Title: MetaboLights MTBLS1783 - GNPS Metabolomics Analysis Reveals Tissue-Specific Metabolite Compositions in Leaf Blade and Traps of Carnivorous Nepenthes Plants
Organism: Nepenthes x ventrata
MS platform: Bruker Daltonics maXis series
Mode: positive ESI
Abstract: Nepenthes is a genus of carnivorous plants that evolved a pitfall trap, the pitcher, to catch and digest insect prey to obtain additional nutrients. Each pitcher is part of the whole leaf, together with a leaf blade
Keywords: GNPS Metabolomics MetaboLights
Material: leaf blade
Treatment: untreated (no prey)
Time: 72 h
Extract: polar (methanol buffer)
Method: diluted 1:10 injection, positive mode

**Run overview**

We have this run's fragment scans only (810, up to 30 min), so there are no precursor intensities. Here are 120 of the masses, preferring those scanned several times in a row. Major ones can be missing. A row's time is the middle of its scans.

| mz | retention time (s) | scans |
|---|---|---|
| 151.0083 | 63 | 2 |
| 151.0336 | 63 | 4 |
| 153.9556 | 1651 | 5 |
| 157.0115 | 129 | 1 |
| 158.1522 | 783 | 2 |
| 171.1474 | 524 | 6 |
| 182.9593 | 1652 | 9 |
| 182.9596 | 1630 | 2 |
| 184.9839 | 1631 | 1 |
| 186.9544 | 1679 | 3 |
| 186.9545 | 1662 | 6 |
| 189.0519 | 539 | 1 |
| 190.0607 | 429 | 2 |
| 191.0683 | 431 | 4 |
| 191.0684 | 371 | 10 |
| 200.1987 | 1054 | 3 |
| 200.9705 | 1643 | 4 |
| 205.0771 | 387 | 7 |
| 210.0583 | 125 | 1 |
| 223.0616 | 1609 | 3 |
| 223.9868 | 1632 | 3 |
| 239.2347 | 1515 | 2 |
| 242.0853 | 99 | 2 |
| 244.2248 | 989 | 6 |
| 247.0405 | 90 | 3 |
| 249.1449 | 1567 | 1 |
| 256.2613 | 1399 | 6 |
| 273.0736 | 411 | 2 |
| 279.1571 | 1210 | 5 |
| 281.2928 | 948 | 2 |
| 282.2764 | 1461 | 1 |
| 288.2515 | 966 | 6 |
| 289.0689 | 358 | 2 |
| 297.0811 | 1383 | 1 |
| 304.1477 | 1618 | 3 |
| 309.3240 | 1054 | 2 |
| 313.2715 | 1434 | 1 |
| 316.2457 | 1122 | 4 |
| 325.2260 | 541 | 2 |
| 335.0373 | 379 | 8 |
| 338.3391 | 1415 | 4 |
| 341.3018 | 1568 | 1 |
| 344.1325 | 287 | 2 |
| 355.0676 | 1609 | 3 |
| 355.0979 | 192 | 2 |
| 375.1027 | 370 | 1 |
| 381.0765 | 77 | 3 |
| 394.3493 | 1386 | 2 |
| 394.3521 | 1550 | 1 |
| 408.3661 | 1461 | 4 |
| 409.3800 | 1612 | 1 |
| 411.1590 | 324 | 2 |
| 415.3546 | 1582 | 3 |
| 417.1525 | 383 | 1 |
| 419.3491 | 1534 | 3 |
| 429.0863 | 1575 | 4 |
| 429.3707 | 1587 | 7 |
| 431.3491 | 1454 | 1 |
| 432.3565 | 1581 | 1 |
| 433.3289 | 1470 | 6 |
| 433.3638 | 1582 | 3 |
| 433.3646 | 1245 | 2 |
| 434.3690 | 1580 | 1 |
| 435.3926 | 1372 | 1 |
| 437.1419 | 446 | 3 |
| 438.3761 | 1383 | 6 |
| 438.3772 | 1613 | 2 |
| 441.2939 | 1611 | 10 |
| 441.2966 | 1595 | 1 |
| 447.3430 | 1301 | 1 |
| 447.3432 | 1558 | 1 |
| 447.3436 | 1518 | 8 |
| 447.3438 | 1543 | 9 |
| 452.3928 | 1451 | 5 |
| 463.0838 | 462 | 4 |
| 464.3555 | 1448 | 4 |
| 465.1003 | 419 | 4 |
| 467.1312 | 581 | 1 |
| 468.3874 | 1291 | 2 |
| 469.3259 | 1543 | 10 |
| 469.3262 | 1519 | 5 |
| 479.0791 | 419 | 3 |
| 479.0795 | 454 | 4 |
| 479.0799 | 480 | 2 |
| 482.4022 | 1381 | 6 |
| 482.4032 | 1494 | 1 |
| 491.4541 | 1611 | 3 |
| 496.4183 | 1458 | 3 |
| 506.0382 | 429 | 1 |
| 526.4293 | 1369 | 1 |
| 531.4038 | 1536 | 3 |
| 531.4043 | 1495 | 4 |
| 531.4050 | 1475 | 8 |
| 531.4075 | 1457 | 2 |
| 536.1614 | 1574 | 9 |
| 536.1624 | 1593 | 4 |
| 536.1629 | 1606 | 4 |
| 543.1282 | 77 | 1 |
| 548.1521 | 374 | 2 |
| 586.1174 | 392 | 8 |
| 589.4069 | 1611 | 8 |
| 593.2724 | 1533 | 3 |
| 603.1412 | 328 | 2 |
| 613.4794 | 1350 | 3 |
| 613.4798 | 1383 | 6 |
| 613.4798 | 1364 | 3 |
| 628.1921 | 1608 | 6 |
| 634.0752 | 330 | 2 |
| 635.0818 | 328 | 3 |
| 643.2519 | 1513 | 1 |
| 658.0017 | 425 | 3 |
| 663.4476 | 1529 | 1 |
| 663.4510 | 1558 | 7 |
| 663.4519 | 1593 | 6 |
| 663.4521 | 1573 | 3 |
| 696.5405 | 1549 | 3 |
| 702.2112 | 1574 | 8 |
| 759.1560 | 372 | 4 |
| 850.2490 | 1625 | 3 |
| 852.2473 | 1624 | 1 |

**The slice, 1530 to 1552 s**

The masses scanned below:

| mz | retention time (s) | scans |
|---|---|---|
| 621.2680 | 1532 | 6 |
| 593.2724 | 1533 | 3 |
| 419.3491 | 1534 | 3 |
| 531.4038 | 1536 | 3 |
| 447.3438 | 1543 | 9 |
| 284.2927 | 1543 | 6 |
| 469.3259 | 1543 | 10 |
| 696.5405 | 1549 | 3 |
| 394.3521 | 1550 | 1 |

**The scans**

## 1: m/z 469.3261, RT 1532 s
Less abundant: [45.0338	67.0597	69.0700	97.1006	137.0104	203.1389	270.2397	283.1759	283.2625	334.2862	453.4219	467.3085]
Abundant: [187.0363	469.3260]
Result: Fragments with one fitting formula: 97.1006 C7H13+, 69.0700 C5H9+, 45.0338 C2H5O+.

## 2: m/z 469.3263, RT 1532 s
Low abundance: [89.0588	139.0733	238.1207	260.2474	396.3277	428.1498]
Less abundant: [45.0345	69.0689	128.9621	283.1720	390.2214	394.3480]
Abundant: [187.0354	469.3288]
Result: Ion formula probably C30H45O4+. A better scan would help confirm this. Some main peaks are unassigned, so the spectrum may be mixed.

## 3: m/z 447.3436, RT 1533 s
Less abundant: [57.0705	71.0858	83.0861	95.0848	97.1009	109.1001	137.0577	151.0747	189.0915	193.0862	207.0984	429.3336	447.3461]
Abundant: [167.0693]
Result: Composition C28H47O4+; not identified further. Estimated probability 0.91.
Assigned peaks:
  447.3461 C28H47O4+ (precursor)
  429.3336 C28H45O3+ (H2O lost)
  193.0862 C11H13O3+
  189.0915 C12H13O2+
  167.0693 C9H11O3+
  151.0747 C9H11O2+
  109.1001 C8H13+
  97.1009 C7H13+
  95.0848 C7H11+
  83.0861 C6H11+
  71.0858 C5H11+
  57.0705 C4H9+

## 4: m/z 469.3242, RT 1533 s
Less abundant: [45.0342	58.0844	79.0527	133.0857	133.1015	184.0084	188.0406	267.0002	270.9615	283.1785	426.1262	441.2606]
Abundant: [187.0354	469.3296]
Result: Ion formula probably C28H46NaO4+. This ion alone may not settle the call. Estimated probability 0.87.
Assigned peaks:
  469.3296 C28H46NaO4+ (precursor)
  187.0354 C9H8NaO3+
  133.1015 C10H13+
  45.0342 C2H5O+

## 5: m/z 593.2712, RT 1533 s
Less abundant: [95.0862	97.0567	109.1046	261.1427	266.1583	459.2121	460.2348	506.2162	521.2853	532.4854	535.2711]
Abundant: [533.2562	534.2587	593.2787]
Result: Ion formula probably C35H37N4O5+. A better scan would help confirm this. Estimated probability 0.76.
Assigned peaks:
  593.2787 C35H37N4O5+ (precursor)
  535.2711 C33H35N4O3+ (C2H2O2 lost)
  533.2562 C33H33N4O3+ (C2H4O2 lost)
  506.2162 C32H30N2O4+•
  459.2121 C29H31O5+
  261.1427 C11H21N2O5+
  95.0862 C7H11+

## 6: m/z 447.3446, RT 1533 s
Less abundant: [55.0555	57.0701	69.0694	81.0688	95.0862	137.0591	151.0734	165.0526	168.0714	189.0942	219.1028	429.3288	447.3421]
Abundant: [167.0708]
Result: Composition C28H47O4+; not identified further. Estimated probability 0.91.
Assigned peaks:
  447.3421 C28H47O4+ (precursor)
  219.1028 C13H15O3+
  167.0708 C9H11O3+
  137.0591 C8H9O2+
  95.0862 C7H11+
  81.0688 C6H9+
  69.0694 C5H9+
  57.0701 C4H9+

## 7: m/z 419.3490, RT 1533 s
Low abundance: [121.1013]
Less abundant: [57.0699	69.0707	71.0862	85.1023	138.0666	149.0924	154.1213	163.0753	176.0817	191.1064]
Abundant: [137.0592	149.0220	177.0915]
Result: Likely formula C27H46O3 ([M+H]+, ion C27H47O3+). Estimated probability 0.85.
Assigned peaks:
  191.1064 C12H15O2+
  177.0915 C11H13O2+
  163.0753 C10H11O2+
  138.0666 C8H10O2+•
  137.0592 C8H9O2+
  121.1013 C9H13+
  71.0862 C5H11+
  69.0707 C5H9+
  57.0699 C4H9+
Structure candidates for C27H46O3 [M+H]+, most likely first:
  Cc1cc(O)cc2c1OC(C)(CCCC(C)CCCC(C)CCCC(C)CO)CC2 (0.10)
  none of these (0.90)

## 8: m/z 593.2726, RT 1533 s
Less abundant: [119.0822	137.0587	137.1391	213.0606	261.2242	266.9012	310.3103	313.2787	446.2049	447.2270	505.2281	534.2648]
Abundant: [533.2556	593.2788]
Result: Ion formula probably C35H37N4O5+. A better scan would help confirm this. Estimated probability 0.77.
Assigned peaks:
  593.2788 C35H37N4O5+ (precursor)
  533.2556 C33H33N4O3+ (C2H4O2 lost)
  447.2270 C27H31N2O4+
  446.2049 C26H28N3O4+
  213.0606 C7H9N4O4+
  137.0587 C8H9O2+
  119.0822 C4H11N2O2+

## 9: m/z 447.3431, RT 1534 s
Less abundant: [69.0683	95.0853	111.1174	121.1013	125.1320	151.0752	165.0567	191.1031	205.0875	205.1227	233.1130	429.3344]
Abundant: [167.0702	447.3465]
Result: Ion formula probably C28H47O4+. A better scan would help confirm this. Estimated probability 0.89.
Assigned peaks:
  447.3465 C28H47O4+ (precursor)
  429.3344 C28H45O3+ (H2O lost)
  205.1227 C13H17O2+
  167.0702 C9H11O3+
  151.0752 C9H11O2+
  125.1320 C9H17+
  121.1013 C9H13+
  111.1174 C8H15+
  95.0853 C7H11+

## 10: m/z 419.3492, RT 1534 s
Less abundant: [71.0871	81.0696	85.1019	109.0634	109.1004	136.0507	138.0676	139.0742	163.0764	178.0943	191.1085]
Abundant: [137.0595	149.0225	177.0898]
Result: Likely formula C27H46O3 ([M+H]+, ion C27H47O3+). Estimated probability 0.91.
Assigned peaks:
  177.0898 C11H13O2+
  139.0742 C8H11O2+
  138.0676 C8H10O2+•
  137.0595 C8H9O2+
  136.0507 C8H8O2+•
  109.1004 C8H13+
  109.0634 C7H9O+
  85.1019 C6H13+
  81.0696 C6H9+
Structure candidates for C27H46O3 [M+H]+, most likely first:
  Cc1cc(O)cc2c1OC(C)(CCCC(C)CCCC(C)CCCC(C)CO)CC2 (0.45)
  Cc1cc(O)cc2c1OC(C)(CCCC(CO)CCCC(C)CCCC(C)C)CC2 (in silico) (0.03)
  none of these (0.52)

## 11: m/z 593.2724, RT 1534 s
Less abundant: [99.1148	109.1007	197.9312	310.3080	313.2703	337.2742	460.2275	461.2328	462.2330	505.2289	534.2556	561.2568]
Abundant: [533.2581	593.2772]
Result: Ion formula probably C35H37N4O5+. A better scan would help confirm this.

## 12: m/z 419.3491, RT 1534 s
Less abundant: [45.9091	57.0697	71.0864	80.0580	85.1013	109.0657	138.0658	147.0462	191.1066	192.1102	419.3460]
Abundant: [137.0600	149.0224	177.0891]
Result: Likely formula C27H46O3 ([M+H]+, ion C27H47O3+). Estimated probability 0.84.
Assigned peaks:
  191.1066 C12H15O2+
  137.0600 C8H9O2+
  109.0657 C7H9O+
  85.1013 C6H13+
  71.0864 C5H11+
  57.0697 C4H9+
Structure candidates for C27H46O3 [M+H]+, most likely first:
  Cc1cc(O)cc2c1OC(C)(CCCC(C)CCCC(C)CCCC(C)CO)CC2 (0.10)
  none of these (0.90)

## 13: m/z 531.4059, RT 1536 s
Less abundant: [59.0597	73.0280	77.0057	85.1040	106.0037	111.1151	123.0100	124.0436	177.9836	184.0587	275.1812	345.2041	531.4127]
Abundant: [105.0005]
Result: Likely formula C30H58O5S ([M+H]+, ion C30H59O5S+). Estimated probability 0.96.
Assigned peaks:
  531.4127 C30H59O5S+ (precursor)
  275.1812 C18H27S+
  123.0100 C3H7O3S+
  105.0005 C3H5O2S+
  77.0057 C2H5OS+
  73.0280 C3H5O2+
Structure candidates for C30H58O5S [M+H]+, most likely first:
  Didodecyl 3,3'-sulphinylbispropionate, CCCCCCCCCCCCOC(=O)CC[S+]([O-])CCC(=O)OCCCCCCCCCCCC (0.22)
  CCCCCCCCCCCCOC(=O)CCSCCC(=O)OCCCCCCC(O)CCCCC (0.12)
  none of these (0.66)

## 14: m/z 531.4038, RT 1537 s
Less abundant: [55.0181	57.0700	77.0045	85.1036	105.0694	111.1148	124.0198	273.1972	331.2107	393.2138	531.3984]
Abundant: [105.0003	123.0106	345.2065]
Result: [M+H]+ of C30H58O5S; a weak lead is CCCCCCCCCCCCOC(=O)CCSCCC(=O)OCCCCCCC(O)CCCCC or something close to it. Estimated probability 0.65.
Assigned peaks:
  345.2065 C18H33O4S+
  123.0106 C3H7O3S+
  105.0694 C8H9+
  105.0003 C3H5O2S+
  77.0045 C2H5OS+
  57.0700 C4H9+
  55.0181 C3H3O+

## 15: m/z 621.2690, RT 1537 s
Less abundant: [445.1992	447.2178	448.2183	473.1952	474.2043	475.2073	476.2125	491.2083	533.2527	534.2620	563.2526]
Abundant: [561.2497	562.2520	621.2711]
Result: Neutral losses: C2H4O2 to 561.2497.

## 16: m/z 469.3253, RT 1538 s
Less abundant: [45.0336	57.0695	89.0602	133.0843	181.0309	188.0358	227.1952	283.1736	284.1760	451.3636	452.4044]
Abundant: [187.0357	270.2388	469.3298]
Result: Ion formula probably C30H45O4+. A better scan would help confirm this. Some main peaks are unassigned, so the spectrum may be mixed.

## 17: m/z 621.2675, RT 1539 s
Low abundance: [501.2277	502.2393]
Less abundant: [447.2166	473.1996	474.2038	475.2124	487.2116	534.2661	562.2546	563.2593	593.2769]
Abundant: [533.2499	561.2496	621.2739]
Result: Neutral losses: CO to 593.2769, C2H4O2 to 561.2496, C6H10O4 to 475.2124.

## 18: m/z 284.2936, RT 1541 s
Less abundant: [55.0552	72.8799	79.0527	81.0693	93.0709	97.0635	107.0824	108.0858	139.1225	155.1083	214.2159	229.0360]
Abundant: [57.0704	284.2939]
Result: Composition C18H38NO+; not identified further.

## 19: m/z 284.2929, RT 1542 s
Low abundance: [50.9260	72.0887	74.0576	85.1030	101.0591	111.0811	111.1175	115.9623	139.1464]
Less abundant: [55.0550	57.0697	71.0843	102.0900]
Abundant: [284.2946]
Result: Ion formula probably C18H38NO+.

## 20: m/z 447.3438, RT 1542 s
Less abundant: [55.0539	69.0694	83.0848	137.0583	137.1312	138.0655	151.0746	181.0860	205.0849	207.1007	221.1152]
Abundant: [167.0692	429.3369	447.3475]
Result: Composition C28H47O4+; not identified further. Estimated probability 0.91.
Assigned peaks:
  447.3475 C28H47O4+ (precursor)
  429.3369 C28H45O3+ (H2O lost)
  221.1152 C13H17O3+
  207.1007 C12H15O3+
  205.0849 C12H13O3+
  181.0860 C10H13O3+
  167.0692 C9H11O3+
  151.0746 C9H11O2+
  137.1312 C10H17+
  137.0583 C8H9O2+
  83.0848 C6H11+
  69.0694 C5H9+
  55.0539 C4H7+

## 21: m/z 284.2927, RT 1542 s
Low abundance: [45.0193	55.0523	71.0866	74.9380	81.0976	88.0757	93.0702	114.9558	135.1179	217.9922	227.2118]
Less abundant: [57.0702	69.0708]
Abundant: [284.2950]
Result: Ion formula probably C18H38NO+.

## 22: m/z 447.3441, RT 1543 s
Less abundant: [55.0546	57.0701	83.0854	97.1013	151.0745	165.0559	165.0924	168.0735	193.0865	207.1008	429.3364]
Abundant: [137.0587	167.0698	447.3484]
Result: Composition C28H47O4+; not identified further. Estimated probability 0.91.
Assigned peaks:
  447.3484 C28H47O4+ (precursor)
  429.3364 C28H45O3+ (H2O lost)
  207.1008 C12H15O3+
  193.0865 C11H13O3+
  167.0698 C9H11O3+
  151.0745 C9H11O2+
  137.0587 C8H9O2+
  97.1013 C7H13+
  83.0854 C6H11+
  57.0701 C4H9+
  55.0546 C4H7+

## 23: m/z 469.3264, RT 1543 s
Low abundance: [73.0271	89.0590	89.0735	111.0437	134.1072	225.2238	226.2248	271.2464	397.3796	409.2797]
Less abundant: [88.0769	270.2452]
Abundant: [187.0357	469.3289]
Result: Ion formula probably C28H46NaO4+. This ion alone may not settle the call. Estimated probability 0.89.
Assigned peaks:
  469.3289 C28H46NaO4+ (precursor)
  187.0357 C9H8NaO3+
  111.0437 C6H7O2+
  73.0271 C3H5O2+

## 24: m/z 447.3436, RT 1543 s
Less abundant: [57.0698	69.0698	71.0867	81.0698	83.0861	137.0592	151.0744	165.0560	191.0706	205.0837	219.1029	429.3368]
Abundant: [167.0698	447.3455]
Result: Composition C28H47O4+; not identified further. Estimated probability 0.91.
Assigned peaks:
  447.3455 C28H47O4+ (precursor)
  429.3368 C28H45O3+ (H2O lost)
  191.0706 C11H11O3+
  167.0698 C9H11O3+
  151.0744 C9H11O2+
  137.0592 C8H9O2+
  83.0861 C6H11+
  81.0698 C6H9+
  69.0698 C5H9+
  57.0698 C4H9+

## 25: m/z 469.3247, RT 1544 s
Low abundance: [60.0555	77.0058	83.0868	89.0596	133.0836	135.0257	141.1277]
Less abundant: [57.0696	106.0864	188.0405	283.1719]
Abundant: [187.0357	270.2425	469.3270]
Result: Ion formula probably C28H46NaO4+. This ion alone may not settle the call. Estimated probability 0.79.
Assigned peaks:
  469.3270 C28H46NaO4+ (precursor)
  187.0357 C9H8NaO3+
  141.1277 C9H17O+
  57.0696 C4H9+

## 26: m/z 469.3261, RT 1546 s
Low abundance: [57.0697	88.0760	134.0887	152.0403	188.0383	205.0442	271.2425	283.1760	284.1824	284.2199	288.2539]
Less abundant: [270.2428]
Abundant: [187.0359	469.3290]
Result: Ion formula probably C28H46NaO4+. This ion alone may not settle the call. Estimated probability 0.89.
Assigned peaks:
  469.3290 C28H46NaO4+ (precursor)
  187.0359 C9H8NaO3+

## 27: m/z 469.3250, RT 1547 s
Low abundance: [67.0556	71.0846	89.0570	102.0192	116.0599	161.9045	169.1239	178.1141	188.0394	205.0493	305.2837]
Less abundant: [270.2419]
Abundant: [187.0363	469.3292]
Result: Ion formula probably C28H46NaO4+. This ion alone may not settle the call. Estimated probability 0.87.
Assigned peaks:
  469.3292 C28H46NaO4+ (precursor)
  187.0363 C9H8NaO3+

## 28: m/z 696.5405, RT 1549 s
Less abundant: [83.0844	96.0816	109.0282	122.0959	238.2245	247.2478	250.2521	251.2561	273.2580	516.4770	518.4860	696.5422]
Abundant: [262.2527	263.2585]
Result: A weak lead: HexCer 34:3;O2, C40H73NO8, [M+H]+. Estimated probability 0.53.
Assigned peaks:
  696.5422 C40H74NO8+ (precursor)
  518.4860 C38H62+•
  516.4770 C34H62NO2+
  273.2580 C20H33+
  262.2527 C18H32N+
  250.2521 C17H32N+
  122.0959 C8H12N+
  109.0282 C6H5O2+
  96.0816 C6H10N+
  83.0844 C6H11+

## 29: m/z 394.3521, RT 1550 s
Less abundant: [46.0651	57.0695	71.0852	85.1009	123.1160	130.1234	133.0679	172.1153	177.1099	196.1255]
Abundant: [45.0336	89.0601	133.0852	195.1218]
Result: Ion formula probably C21H48NO5+. Estimated probability 0.58.
Assigned peaks:
  195.1218 C8H19O5+
  123.1160 C9H15+
  85.1009 C6H13+
  71.0852 C5H11+
  57.0695 C4H9+
  45.0336 C2H5O+
Structure candidates for C21H44O5 [M+NH4]+, most likely first:
  2-[2-[2-(2-tridecoxyethoxy)ethoxy]ethoxy]ethanol, CCCCCCCCCCCCCOCCOCCOCCOCCO (0.39)
  none of these (0.61)

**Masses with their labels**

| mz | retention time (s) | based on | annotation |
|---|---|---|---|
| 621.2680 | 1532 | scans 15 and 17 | unknown |
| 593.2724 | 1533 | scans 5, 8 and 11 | tentatively C35H37N4O5+ |
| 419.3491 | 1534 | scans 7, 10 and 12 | probably C27H46O3 [M+H]+ |
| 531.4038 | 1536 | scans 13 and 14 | tentatively CCCCCCCCCCCCOC(=O)CCSCCC(=O)OCCCCCCC(O)CCCCC or an isomer, C30H58O5S [M+H]+, usually a lab contaminant |
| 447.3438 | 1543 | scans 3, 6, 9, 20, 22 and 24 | C28H47O4+ |
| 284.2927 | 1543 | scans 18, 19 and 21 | probably C18H38NO+ |
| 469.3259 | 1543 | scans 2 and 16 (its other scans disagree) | tentatively C30H45O4+ (the spectrum may be mixed) |
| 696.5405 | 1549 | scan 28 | tentatively HexCer 34:3;O2, C40H73NO8 [M+H]+ |
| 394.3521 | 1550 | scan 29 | tentatively C21H48NO5+ |